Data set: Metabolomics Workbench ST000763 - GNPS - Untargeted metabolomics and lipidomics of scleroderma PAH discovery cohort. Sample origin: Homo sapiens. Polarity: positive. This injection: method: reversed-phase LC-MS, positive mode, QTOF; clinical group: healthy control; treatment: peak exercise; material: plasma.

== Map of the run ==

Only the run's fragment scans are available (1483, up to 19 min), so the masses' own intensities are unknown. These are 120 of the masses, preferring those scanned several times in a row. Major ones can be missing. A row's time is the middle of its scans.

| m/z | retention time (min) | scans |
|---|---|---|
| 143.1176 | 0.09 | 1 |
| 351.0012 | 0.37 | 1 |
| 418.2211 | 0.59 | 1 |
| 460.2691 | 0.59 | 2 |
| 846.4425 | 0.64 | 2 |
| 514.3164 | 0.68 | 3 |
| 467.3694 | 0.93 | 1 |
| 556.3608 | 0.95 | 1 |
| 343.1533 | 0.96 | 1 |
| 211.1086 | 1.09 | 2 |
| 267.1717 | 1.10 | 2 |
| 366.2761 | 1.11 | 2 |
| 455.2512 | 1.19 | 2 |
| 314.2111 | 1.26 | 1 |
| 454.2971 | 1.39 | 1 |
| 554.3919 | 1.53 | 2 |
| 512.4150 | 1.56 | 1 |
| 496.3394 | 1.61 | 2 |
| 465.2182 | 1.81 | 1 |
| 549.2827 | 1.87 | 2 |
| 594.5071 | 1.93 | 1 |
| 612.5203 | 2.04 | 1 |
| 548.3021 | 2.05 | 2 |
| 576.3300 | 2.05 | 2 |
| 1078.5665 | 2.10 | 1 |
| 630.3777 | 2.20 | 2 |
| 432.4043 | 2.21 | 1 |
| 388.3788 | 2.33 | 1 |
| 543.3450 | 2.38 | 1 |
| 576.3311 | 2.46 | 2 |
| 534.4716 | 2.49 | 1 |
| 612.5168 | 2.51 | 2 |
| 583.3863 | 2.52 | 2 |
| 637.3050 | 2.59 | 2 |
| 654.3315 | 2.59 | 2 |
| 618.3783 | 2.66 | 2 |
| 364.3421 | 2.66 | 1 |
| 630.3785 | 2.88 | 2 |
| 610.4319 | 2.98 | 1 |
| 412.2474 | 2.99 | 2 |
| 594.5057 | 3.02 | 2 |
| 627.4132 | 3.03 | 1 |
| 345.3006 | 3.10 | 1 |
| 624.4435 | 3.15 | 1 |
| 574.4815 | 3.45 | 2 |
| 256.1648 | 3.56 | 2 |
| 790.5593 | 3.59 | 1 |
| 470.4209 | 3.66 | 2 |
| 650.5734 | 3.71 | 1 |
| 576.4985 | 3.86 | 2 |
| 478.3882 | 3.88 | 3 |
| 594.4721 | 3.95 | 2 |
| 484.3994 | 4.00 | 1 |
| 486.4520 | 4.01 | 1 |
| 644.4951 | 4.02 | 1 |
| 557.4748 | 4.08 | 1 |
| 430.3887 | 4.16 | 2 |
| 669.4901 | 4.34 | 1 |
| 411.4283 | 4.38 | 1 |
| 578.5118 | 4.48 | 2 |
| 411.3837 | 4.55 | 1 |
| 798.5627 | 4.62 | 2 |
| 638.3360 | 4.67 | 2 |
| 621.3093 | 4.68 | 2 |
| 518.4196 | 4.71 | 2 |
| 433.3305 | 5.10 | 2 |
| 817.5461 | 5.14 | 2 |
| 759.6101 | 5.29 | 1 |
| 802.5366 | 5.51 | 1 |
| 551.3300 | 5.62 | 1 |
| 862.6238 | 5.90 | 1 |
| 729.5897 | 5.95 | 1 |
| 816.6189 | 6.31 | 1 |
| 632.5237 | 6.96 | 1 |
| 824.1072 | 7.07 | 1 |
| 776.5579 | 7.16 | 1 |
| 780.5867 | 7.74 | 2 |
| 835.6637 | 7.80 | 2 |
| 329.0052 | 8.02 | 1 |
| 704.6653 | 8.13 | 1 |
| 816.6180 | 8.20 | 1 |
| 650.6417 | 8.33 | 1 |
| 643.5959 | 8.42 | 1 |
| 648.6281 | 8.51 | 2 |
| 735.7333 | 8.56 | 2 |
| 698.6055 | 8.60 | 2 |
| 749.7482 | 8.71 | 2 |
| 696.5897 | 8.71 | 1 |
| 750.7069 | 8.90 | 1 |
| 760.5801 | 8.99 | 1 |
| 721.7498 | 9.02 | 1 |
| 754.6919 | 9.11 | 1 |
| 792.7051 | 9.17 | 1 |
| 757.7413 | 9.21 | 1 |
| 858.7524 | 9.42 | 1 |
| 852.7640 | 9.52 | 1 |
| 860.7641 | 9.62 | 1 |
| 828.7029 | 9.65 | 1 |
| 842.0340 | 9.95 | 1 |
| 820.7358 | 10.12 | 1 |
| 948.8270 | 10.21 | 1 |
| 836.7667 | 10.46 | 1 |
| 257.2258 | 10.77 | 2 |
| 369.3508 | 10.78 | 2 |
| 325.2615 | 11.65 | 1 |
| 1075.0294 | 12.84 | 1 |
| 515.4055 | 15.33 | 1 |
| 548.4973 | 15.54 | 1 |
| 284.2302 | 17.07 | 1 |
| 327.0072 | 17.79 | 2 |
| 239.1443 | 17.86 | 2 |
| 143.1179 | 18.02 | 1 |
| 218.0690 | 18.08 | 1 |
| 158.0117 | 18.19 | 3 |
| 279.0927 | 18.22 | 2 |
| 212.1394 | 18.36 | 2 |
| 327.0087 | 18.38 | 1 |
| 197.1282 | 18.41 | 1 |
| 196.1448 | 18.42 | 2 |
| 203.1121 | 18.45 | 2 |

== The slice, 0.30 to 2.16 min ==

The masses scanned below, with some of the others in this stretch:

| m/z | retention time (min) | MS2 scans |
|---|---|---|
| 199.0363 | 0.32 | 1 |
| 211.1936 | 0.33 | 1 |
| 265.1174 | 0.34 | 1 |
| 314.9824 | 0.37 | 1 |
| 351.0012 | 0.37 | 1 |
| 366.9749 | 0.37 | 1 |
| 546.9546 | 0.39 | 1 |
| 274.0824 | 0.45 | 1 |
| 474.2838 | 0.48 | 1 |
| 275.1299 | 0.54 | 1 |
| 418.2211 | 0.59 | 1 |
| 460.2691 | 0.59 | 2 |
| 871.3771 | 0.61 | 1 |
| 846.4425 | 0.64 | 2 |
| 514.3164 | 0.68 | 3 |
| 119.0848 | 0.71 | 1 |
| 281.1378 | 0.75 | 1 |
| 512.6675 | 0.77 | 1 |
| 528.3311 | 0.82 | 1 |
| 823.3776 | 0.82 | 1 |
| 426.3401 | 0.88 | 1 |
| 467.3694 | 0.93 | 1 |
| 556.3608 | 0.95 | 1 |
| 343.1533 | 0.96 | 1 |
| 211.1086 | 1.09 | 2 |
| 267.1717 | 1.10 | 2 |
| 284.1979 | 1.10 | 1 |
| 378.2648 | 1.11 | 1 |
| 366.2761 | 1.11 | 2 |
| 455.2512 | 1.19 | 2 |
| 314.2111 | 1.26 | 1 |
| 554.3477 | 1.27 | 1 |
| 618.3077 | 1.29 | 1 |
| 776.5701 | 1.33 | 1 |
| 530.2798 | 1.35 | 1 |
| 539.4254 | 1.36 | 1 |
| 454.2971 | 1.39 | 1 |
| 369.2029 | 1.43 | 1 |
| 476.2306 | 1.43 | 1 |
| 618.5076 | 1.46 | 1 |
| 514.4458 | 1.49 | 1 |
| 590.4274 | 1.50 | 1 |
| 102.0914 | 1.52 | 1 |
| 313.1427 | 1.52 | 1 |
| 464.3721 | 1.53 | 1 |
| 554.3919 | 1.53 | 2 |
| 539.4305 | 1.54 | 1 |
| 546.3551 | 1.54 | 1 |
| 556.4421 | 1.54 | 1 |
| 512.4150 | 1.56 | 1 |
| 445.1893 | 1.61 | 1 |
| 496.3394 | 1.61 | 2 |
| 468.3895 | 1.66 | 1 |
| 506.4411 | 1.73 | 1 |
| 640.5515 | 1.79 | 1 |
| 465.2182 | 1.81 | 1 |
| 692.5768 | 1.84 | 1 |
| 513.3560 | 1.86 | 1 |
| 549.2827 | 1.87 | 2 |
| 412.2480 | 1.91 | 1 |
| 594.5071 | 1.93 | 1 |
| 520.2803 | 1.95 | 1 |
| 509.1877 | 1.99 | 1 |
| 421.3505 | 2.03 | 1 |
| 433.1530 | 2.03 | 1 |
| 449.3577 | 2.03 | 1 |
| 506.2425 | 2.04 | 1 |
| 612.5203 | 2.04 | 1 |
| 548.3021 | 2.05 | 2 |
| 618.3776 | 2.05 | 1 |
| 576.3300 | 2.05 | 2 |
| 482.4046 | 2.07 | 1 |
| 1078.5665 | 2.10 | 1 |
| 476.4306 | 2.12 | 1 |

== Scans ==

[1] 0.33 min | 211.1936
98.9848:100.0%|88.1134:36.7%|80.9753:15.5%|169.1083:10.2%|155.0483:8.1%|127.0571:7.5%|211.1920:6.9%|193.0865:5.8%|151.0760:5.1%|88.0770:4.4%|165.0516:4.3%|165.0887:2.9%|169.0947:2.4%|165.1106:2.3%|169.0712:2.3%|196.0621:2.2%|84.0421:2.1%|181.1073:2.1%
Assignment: No formula scored well. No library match.

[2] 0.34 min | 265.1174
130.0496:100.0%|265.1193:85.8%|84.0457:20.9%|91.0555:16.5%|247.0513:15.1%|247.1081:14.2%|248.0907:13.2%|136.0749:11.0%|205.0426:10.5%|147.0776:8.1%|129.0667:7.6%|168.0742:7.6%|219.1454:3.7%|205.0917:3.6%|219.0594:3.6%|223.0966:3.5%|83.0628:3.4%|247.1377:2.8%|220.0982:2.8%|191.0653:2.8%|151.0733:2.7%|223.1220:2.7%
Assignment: Neutral losses: NH3 to 248.0907, H2O to 247.1081, C5H7NO3 to 136.0749. Candidate ion formulas, none certain: C13H17N2O4+ 0.91. Top candidate: [M+H]+ of C13H16N2O4. Under C13H17N2O4+: fragments: 247.1081 C13H15N2O3+, 136.0749 C8H10NO+, 130.0496 C5H8NO3+, 129.0667 C5H9N2O2+. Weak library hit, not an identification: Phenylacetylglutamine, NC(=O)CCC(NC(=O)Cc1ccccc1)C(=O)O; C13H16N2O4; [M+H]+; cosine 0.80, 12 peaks.

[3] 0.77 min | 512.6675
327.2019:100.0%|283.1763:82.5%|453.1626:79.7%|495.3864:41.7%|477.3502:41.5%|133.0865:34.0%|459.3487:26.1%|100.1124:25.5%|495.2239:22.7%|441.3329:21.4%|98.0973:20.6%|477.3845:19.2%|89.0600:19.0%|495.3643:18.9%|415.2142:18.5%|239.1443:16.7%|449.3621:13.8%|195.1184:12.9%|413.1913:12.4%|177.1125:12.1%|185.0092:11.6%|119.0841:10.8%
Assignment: Fragments with one fitting formula: 133.0865 C6H13O3+, 100.1124 C6H14N+, 98.0973 C6H12N+, 89.0600 C4H9O2+. No formula scored well. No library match.

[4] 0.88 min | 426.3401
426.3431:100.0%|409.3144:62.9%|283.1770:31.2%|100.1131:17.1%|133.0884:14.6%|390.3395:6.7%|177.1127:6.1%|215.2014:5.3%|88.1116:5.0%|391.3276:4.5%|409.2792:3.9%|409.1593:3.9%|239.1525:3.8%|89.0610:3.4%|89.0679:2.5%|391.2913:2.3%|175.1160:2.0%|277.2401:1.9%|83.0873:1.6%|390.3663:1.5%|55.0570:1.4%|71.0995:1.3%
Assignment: The ion is C21H48NO7+. Estimated probability 0.92. Likely class: Organooxygen compounds.
Annotated peaks:
177.1127: C8H17O4+
215.2014: C13H27O2+
283.1770: C12H27O7+ (loss of C9H21N)
409.3144: C21H45O7+ (loss of NH3)
426.3431: precursor

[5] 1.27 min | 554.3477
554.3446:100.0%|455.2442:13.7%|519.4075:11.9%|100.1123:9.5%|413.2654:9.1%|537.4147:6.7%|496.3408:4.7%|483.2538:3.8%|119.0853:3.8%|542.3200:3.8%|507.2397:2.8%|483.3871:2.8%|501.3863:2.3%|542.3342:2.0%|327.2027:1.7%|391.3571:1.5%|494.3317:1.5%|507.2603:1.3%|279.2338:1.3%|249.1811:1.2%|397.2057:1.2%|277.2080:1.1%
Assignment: Fragments with one fitting formula: 119.0853 C9H11+, 100.1123 C6H14N+. No formula scored well. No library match.

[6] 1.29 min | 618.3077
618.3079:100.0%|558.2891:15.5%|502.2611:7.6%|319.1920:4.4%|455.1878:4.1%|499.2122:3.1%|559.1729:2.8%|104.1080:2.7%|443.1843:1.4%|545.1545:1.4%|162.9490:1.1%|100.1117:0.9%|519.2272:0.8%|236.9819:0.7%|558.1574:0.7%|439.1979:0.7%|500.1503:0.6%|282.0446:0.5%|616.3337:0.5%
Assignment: Neutral losses: C2H4O2 to 558.2891. Fragments with one fitting formula: 100.1117 C6H14N+. No formula scored well. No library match.

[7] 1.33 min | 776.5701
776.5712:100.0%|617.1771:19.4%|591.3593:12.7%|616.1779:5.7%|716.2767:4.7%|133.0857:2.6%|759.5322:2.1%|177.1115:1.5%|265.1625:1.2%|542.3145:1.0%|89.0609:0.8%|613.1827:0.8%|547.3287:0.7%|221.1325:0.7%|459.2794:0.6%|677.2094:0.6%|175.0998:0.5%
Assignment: Ion formula probably C38H82NO14+. This spectrum alone may not be enough to confirm it.

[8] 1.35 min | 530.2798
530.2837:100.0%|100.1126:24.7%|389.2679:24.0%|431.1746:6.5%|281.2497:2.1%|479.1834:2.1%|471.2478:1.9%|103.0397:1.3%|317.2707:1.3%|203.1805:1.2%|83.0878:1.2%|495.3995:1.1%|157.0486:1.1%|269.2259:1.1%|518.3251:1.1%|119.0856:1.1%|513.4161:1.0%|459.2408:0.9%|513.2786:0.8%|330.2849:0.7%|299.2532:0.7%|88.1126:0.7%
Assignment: Fragments with one fitting formula: 103.0397 C4H7O3+, 100.1126 C6H14N+. No formula scored well. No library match.

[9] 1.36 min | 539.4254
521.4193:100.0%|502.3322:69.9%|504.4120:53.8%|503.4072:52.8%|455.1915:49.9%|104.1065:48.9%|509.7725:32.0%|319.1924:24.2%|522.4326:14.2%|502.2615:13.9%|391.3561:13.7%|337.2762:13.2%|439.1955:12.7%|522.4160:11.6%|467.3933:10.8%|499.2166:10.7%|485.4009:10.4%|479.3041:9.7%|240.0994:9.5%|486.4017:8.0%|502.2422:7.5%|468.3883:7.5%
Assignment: Ion formula probably C32H59O6+.

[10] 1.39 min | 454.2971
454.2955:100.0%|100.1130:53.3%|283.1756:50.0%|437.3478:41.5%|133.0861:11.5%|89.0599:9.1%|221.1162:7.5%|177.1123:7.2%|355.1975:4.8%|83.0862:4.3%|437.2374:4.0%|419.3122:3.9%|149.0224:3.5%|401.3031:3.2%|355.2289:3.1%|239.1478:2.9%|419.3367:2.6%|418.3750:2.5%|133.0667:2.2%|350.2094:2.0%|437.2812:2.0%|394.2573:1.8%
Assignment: Fragments with one fitting formula: 133.0861 C6H13O3+, 100.1130 C6H14N+, 89.0599 C4H9O2+, 83.0862 C6H11+. No formula scored well. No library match.

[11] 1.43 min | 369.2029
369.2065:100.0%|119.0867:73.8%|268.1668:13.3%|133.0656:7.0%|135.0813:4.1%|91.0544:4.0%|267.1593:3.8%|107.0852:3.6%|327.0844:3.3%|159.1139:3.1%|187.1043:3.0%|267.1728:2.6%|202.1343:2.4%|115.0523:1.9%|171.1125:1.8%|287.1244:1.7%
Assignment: Ion formula probably C23H29O4+. A better scan would help confirm this.

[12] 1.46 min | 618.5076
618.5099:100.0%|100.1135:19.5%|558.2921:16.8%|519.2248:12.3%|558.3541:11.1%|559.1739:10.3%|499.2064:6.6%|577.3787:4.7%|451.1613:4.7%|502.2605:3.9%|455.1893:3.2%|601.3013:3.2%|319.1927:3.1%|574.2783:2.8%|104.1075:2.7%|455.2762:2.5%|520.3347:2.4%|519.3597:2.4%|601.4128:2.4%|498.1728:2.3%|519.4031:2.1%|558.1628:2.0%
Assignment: Ion formula probably C38H68NO5+.

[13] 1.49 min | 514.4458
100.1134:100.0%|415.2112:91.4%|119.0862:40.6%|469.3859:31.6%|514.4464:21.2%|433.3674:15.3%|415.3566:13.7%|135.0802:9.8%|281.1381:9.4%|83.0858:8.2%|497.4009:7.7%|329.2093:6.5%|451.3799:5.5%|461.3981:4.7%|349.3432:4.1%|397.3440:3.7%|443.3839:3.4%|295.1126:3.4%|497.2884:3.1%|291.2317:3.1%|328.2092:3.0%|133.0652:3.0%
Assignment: Fragments with one fitting formula: 119.0862 C9H11+, 83.0858 C6H11+. No formula scored well. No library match.

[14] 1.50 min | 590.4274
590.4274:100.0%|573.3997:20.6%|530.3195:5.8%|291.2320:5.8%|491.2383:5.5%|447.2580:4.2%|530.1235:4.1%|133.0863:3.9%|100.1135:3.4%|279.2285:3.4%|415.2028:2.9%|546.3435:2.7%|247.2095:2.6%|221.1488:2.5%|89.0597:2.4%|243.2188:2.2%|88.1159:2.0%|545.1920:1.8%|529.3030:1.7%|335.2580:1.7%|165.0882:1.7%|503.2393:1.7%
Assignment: Ion C31H60NO9+, likely [M+NH4]+ of C31H56O9; structure open. A better scan would help confirm this. Estimated probability 0.71.
Annotated peaks:
291.2320: C19H31O2+
447.2580: C22H39O9+ (loss of C9H21N)
573.3997: C31H57O9+ (loss of NH3)
590.4274: precursor
Ranked candidates for C31H56O9 [M+NH4]+:
CCCCCCCCCc1ccc(OCCOCCOCCOCCOCCOCCOCCOCCO)cc1 25%
other 75%

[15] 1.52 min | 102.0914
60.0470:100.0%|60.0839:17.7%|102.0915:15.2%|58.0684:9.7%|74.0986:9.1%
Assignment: Ion formula probably C5H12NO+.

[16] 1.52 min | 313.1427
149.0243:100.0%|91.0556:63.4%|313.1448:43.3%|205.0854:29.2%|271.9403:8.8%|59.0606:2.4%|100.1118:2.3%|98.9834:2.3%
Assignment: Tentatively Benzyl butyl phthalate, CCCCOC(=O)c1ccccc1C(=O)OCc1ccccc1 or a related isomer (C19H20O4, [M+H]+). This spectrum alone may not be enough to confirm it. Estimated probability 0.58.
Annotated peaks:
149.0243: C8H5O3+ (loss of C11H16O)
205.0854: C12H13O3+ (loss of C7H8O)
313.1448: precursor

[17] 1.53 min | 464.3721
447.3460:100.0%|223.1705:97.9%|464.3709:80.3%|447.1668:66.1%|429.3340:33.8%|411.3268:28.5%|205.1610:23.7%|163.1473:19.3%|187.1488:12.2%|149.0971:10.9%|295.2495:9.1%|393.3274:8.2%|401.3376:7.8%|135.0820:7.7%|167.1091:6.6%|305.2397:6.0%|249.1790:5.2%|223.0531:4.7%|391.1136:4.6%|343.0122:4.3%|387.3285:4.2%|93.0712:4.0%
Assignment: Neutral losses: NH3 to 447.3460. Fragments with one fitting formula: 149.0971 C10H13O+. No formula scored well. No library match.

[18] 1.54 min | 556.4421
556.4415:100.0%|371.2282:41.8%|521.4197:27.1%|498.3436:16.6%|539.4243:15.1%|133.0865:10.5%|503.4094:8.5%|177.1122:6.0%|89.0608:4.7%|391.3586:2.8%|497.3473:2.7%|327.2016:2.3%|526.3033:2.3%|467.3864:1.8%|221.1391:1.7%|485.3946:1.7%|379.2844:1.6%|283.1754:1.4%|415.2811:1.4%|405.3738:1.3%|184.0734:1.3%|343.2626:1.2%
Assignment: Tentatively Octaethylene glycol monododecyl ether, CCCCCCCCCCCCOCCOCCOCCOCCOCCOCCOCCOCCO or a related isomer (C28H58O9, [M+NH4]+).

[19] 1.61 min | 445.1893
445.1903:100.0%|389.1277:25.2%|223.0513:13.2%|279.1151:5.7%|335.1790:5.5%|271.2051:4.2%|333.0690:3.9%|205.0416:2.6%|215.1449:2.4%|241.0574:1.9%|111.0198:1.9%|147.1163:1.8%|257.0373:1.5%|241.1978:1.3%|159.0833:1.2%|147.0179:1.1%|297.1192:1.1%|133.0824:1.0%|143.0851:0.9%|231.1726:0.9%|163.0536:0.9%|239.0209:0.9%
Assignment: Neutral losses: C4H8 to 389.1277. Fragments with one fitting formula: 147.1163 C11H15+. Candidate ion formulas, none certain: C22H29N4O4S+ 0.48. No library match.

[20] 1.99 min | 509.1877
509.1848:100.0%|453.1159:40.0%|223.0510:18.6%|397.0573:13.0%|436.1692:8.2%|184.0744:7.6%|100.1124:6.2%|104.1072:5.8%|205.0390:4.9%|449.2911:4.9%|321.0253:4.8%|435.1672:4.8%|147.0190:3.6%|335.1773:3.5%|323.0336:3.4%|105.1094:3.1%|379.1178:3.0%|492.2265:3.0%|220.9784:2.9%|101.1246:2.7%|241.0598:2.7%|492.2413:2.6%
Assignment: Fragments with one fitting formula: 104.1072 C5H14NO+, 100.1124 C6H14N+. No formula scored well. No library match.

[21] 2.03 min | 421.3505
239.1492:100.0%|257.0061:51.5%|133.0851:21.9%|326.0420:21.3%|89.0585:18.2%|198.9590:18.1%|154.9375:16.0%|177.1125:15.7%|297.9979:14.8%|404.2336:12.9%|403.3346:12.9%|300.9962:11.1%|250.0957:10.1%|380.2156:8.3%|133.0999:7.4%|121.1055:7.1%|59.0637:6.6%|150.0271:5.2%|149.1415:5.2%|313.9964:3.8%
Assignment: Ion formula probably C23H49O6+. A better scan would help confirm this.

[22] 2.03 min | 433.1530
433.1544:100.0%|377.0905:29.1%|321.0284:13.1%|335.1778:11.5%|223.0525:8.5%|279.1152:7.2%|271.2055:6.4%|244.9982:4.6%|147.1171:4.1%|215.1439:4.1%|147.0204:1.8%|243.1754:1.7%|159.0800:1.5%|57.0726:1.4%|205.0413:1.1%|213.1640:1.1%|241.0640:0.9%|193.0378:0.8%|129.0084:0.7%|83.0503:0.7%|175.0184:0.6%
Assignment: Ion formula probably C24H27NaO4P+. Another ion of the same compound would help confirm this. Estimated probability 0.68.
Annotated peaks:
147.1171: C11H15+
159.0800: C11H11O+
215.1439: C15H19O+
243.1754: C17H23O+ (loss of C7H4NaO3P)
244.9982: C10H7NaO4P+ (loss of C14H20)
321.0284: C16H11NaO4P+ (loss of C8H16)
377.0905: C20H19NaO4P+ (loss of C4H8)
433.1544: precursor

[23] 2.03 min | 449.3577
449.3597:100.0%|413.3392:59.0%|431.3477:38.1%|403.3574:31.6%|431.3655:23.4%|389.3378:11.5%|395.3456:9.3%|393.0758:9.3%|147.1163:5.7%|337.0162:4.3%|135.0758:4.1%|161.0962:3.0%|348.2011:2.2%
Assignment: Neutral losses: H2O to 431.3477, 2 H2O to 413.3392, C2H4O2 to 389.3378. Fragments with one fitting formula: 147.1163 C11H15+. No formula scored well. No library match.

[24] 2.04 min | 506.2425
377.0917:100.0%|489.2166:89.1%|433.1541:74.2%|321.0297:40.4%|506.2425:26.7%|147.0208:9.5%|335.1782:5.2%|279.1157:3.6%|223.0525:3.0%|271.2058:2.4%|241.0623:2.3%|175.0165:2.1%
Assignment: Ion C23H42NO7P2+, likely [M+NH4]+ of C23H38O7P2; structure open. Estimated probability 0.81.
Annotated peaks:
147.0208: C5H8O3P+
321.0297: C11H15O7P2+ (loss of C12H27N)
335.1782: C19H28O3P+
377.0917: C15H23O7P2+ (loss of C8H19N)
433.1541: C19H31O7P2+ (loss of C4H11N)
489.2166: C23H39O7P2+ (loss of NH3)
506.2425: precursor
Ranked candidates for C23H38O7P2 [M+NH4]+:
CC(C)(C)c1cc(C(C)(C)C)c(OP2OCC3(CO2)COP(=O)(O)OC3)c(C(C)(C)C)c1 (in silico) 18%
other 82%

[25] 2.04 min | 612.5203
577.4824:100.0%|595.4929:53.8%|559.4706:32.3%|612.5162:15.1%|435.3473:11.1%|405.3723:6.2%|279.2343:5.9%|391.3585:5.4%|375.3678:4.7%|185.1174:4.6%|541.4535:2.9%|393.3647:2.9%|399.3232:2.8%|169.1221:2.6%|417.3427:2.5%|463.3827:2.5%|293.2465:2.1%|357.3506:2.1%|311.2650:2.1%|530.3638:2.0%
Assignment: Ion C36H70NO6+, likely [M+NH4]+ of C36H66O6; structure open. Estimated probability 0.86.
Annotated peaks:
185.1174: C10H17O3+
391.3585: C26H47O2+
405.3723: C27H49O2+
559.4706: C36H63O4+ (loss of 2 H2O + NH3)
577.4824: C36H65O5+ (loss of H2O + NH3)
595.4929: C36H67O6+ (loss of NH3)
612.5162: precursor

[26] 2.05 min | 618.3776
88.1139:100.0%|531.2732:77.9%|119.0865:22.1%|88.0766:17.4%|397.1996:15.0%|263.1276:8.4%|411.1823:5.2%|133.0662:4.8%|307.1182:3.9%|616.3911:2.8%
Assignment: Fragments with one fitting formula: 119.0865 C9H11+, 88.0766 C4H10NO+. No formula scored well. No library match.

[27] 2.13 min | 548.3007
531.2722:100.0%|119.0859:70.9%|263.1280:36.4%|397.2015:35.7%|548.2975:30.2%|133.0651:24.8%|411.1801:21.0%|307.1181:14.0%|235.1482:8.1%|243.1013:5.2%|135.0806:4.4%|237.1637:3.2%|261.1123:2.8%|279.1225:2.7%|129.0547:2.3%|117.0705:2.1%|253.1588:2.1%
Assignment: Ion C33H42NO6+, likely [M+NH4]+ of C33H38O6; structure open. Estimated probability 0.89.
Annotated peaks:
119.0859: C9H11+
133.0651: C9H9O+
135.0806: C9H11O+
235.1482: C18H19+
243.1013: C15H15O3+
263.1280: C15H19O4+
307.1181: C16H19O6+
397.2015: C24H29O5+ (loss of C9H13NO)
411.1801: C24H27O6+ (loss of C9H15N)
531.2722: C33H39O6+ (loss of NH3)
548.2975: precursor

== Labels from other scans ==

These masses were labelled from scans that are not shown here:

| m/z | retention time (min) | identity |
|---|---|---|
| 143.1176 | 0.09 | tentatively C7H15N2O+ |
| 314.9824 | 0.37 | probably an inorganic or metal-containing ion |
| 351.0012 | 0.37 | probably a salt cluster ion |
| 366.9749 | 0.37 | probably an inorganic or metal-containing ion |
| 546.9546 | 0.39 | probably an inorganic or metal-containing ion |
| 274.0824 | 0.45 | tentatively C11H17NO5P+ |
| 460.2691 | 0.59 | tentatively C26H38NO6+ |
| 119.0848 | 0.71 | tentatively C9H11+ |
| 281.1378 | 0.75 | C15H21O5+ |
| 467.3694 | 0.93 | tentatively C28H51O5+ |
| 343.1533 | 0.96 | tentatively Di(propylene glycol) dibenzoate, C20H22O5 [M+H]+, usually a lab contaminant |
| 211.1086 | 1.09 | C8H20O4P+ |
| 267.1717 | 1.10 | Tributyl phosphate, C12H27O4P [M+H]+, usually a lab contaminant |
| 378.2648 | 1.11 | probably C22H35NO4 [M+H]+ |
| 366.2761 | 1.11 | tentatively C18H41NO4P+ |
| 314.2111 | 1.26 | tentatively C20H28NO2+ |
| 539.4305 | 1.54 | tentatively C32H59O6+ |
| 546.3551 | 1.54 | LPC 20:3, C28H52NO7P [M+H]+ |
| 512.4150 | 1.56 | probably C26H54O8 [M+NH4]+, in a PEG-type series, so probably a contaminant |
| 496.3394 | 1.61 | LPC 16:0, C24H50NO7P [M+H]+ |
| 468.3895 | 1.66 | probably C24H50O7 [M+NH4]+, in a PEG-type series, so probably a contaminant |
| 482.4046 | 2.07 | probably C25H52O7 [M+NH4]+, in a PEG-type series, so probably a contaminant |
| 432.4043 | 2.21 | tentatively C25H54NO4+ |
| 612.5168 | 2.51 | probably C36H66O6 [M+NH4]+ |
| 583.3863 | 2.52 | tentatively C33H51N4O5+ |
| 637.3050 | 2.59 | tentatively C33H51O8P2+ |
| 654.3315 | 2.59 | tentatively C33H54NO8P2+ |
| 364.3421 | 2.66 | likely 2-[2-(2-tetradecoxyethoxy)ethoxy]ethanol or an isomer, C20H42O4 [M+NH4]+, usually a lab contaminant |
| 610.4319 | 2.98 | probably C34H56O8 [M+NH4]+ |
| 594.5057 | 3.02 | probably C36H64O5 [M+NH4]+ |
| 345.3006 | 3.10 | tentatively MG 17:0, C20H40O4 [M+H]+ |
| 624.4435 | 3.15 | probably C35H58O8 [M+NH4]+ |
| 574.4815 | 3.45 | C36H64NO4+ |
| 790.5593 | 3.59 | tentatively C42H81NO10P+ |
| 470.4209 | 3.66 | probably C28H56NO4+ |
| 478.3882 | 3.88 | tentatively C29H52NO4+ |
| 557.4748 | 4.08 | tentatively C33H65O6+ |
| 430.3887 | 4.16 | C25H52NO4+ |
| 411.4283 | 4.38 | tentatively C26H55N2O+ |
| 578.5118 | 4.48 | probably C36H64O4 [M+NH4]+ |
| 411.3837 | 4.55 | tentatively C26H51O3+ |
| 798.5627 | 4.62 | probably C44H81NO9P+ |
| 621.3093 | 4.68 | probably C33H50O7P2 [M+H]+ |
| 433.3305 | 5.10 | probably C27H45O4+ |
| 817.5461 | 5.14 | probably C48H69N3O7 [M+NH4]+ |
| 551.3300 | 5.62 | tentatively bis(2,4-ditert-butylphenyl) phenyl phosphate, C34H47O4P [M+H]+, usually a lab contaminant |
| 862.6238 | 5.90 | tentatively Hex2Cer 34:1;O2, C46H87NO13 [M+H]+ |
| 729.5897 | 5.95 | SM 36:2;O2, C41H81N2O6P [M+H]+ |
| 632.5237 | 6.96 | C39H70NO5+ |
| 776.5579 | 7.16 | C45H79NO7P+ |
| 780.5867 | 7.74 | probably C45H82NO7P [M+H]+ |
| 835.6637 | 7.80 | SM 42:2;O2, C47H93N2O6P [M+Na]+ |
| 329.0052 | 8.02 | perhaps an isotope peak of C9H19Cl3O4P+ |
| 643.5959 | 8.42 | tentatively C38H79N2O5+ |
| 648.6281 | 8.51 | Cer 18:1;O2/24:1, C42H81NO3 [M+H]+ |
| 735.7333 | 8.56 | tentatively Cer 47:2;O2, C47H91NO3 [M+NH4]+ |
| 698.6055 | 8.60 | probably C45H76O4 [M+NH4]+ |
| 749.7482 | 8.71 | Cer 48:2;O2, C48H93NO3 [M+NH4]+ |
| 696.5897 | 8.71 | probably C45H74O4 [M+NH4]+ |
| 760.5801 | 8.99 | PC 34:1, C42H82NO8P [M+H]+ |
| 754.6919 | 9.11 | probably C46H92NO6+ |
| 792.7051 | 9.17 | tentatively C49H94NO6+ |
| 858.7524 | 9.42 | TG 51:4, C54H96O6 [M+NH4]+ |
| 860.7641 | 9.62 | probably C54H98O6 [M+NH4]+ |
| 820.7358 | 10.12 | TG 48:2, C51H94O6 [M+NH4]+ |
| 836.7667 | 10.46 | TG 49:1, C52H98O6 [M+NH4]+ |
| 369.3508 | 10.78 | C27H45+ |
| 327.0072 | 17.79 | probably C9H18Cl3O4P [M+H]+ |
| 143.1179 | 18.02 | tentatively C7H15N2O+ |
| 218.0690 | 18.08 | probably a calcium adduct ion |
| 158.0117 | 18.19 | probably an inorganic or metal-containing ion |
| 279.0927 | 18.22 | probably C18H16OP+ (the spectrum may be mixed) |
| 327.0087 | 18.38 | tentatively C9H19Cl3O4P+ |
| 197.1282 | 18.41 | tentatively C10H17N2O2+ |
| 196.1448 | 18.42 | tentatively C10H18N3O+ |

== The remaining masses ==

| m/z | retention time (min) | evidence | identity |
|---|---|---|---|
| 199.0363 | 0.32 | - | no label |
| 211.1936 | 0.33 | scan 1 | no label |
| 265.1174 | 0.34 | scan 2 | no label |
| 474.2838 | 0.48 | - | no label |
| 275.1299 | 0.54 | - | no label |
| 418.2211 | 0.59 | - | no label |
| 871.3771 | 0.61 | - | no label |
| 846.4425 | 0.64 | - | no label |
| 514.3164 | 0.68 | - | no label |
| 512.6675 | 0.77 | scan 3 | no label |
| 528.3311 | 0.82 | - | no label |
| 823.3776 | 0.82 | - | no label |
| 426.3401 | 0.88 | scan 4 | C21H48NO7+ |
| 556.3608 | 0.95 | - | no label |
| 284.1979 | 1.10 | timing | probably [M+NH4]+ of the molecule that gives 267.1717 (Tributyl phosphate), usually a lab contaminant |
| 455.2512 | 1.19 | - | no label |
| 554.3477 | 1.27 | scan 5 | no label |
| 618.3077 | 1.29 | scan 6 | no label |
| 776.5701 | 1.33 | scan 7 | tentatively C38H82NO14+ |
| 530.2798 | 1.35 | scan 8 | no label |
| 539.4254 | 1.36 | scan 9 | tentatively C32H59O6+ |
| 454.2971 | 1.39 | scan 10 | no label |
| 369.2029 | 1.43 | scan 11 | tentatively C23H29O4+ |
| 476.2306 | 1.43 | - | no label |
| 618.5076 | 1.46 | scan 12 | tentatively C38H68NO5+ |
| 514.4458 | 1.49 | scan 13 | no label |
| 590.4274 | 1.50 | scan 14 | probably C31H56O9 [M+NH4]+ |
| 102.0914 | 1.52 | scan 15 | tentatively C5H12NO+ |
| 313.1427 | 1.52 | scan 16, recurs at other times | tentatively Benzyl butyl phthalate or an isomer, C19H20O4 [M+H]+, usually a lab contaminant (perhaps background, or a peak's tail) |
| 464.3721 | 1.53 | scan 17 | no label |
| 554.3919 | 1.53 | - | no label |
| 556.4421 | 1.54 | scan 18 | tentatively Octaethylene glycol monododecyl ether or an isomer, C28H58O9 [M+NH4]+, usually a lab contaminant |
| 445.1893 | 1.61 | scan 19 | no label |
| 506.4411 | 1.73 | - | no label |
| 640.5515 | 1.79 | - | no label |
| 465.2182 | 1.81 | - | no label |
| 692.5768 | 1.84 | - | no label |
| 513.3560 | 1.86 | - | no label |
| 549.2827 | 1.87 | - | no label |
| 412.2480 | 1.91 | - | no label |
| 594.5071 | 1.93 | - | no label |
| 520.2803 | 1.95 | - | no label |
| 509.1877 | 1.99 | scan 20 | no label |
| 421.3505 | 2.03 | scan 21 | tentatively C23H49O6+ |
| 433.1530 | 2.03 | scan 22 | tentatively C24H27NaO4P+ |
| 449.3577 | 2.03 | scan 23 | no label |
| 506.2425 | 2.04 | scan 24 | probably C23H38O7P2 [M+NH4]+ |
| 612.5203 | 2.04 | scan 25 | probably C36H66O6 [M+NH4]+ |
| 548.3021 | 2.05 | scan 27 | probably C33H38O6 [M+NH4]+ |
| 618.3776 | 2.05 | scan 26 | no label |
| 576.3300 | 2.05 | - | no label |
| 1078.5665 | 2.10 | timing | probably [2M+NH4]+ of the molecule that gives 548.3021 (C33H38O6) |
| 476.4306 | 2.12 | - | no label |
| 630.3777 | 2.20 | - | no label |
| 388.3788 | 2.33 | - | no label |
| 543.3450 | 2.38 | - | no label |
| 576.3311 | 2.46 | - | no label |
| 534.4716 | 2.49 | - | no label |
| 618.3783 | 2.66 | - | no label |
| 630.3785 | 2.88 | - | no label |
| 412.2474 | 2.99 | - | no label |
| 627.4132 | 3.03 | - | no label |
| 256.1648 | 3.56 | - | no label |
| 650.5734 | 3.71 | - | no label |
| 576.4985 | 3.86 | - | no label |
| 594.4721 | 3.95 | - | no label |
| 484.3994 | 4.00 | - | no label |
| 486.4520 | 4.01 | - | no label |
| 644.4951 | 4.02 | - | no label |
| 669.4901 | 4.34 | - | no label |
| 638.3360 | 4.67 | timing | probably [M+NH4]+ of the molecule that gives 621.3093 (C33H50O7P2) |
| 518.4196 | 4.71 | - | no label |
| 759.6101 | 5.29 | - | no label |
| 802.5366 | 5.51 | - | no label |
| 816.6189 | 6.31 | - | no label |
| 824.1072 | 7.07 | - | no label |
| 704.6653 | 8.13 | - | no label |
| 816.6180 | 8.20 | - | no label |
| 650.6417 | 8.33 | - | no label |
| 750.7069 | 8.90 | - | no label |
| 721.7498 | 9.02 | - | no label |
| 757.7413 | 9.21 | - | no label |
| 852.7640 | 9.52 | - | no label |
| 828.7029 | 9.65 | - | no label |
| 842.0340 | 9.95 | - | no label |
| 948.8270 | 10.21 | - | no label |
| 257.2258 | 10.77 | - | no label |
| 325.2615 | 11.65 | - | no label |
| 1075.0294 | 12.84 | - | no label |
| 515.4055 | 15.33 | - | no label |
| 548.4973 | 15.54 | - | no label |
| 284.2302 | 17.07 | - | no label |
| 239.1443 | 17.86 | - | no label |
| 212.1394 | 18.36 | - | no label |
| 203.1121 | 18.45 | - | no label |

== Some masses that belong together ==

- At 1.10 min, 2 masses probably come from one molecule, Tributyl phosphate (C12H27O4P), usually a lab contaminant: 267.1717 [M+H]+ and 284.1979 [M+NH4]+.
- At 2.05 min, 2 masses probably come from one molecule, C33H38O6: 548.3021 [M+NH4]+ and 1078.5665 [2M+NH4]+.
- At 4.68 min, 2 masses probably come from one molecule, C33H50O7P2: 621.3093 [M+H]+ and 638.3360 [M+NH4]+.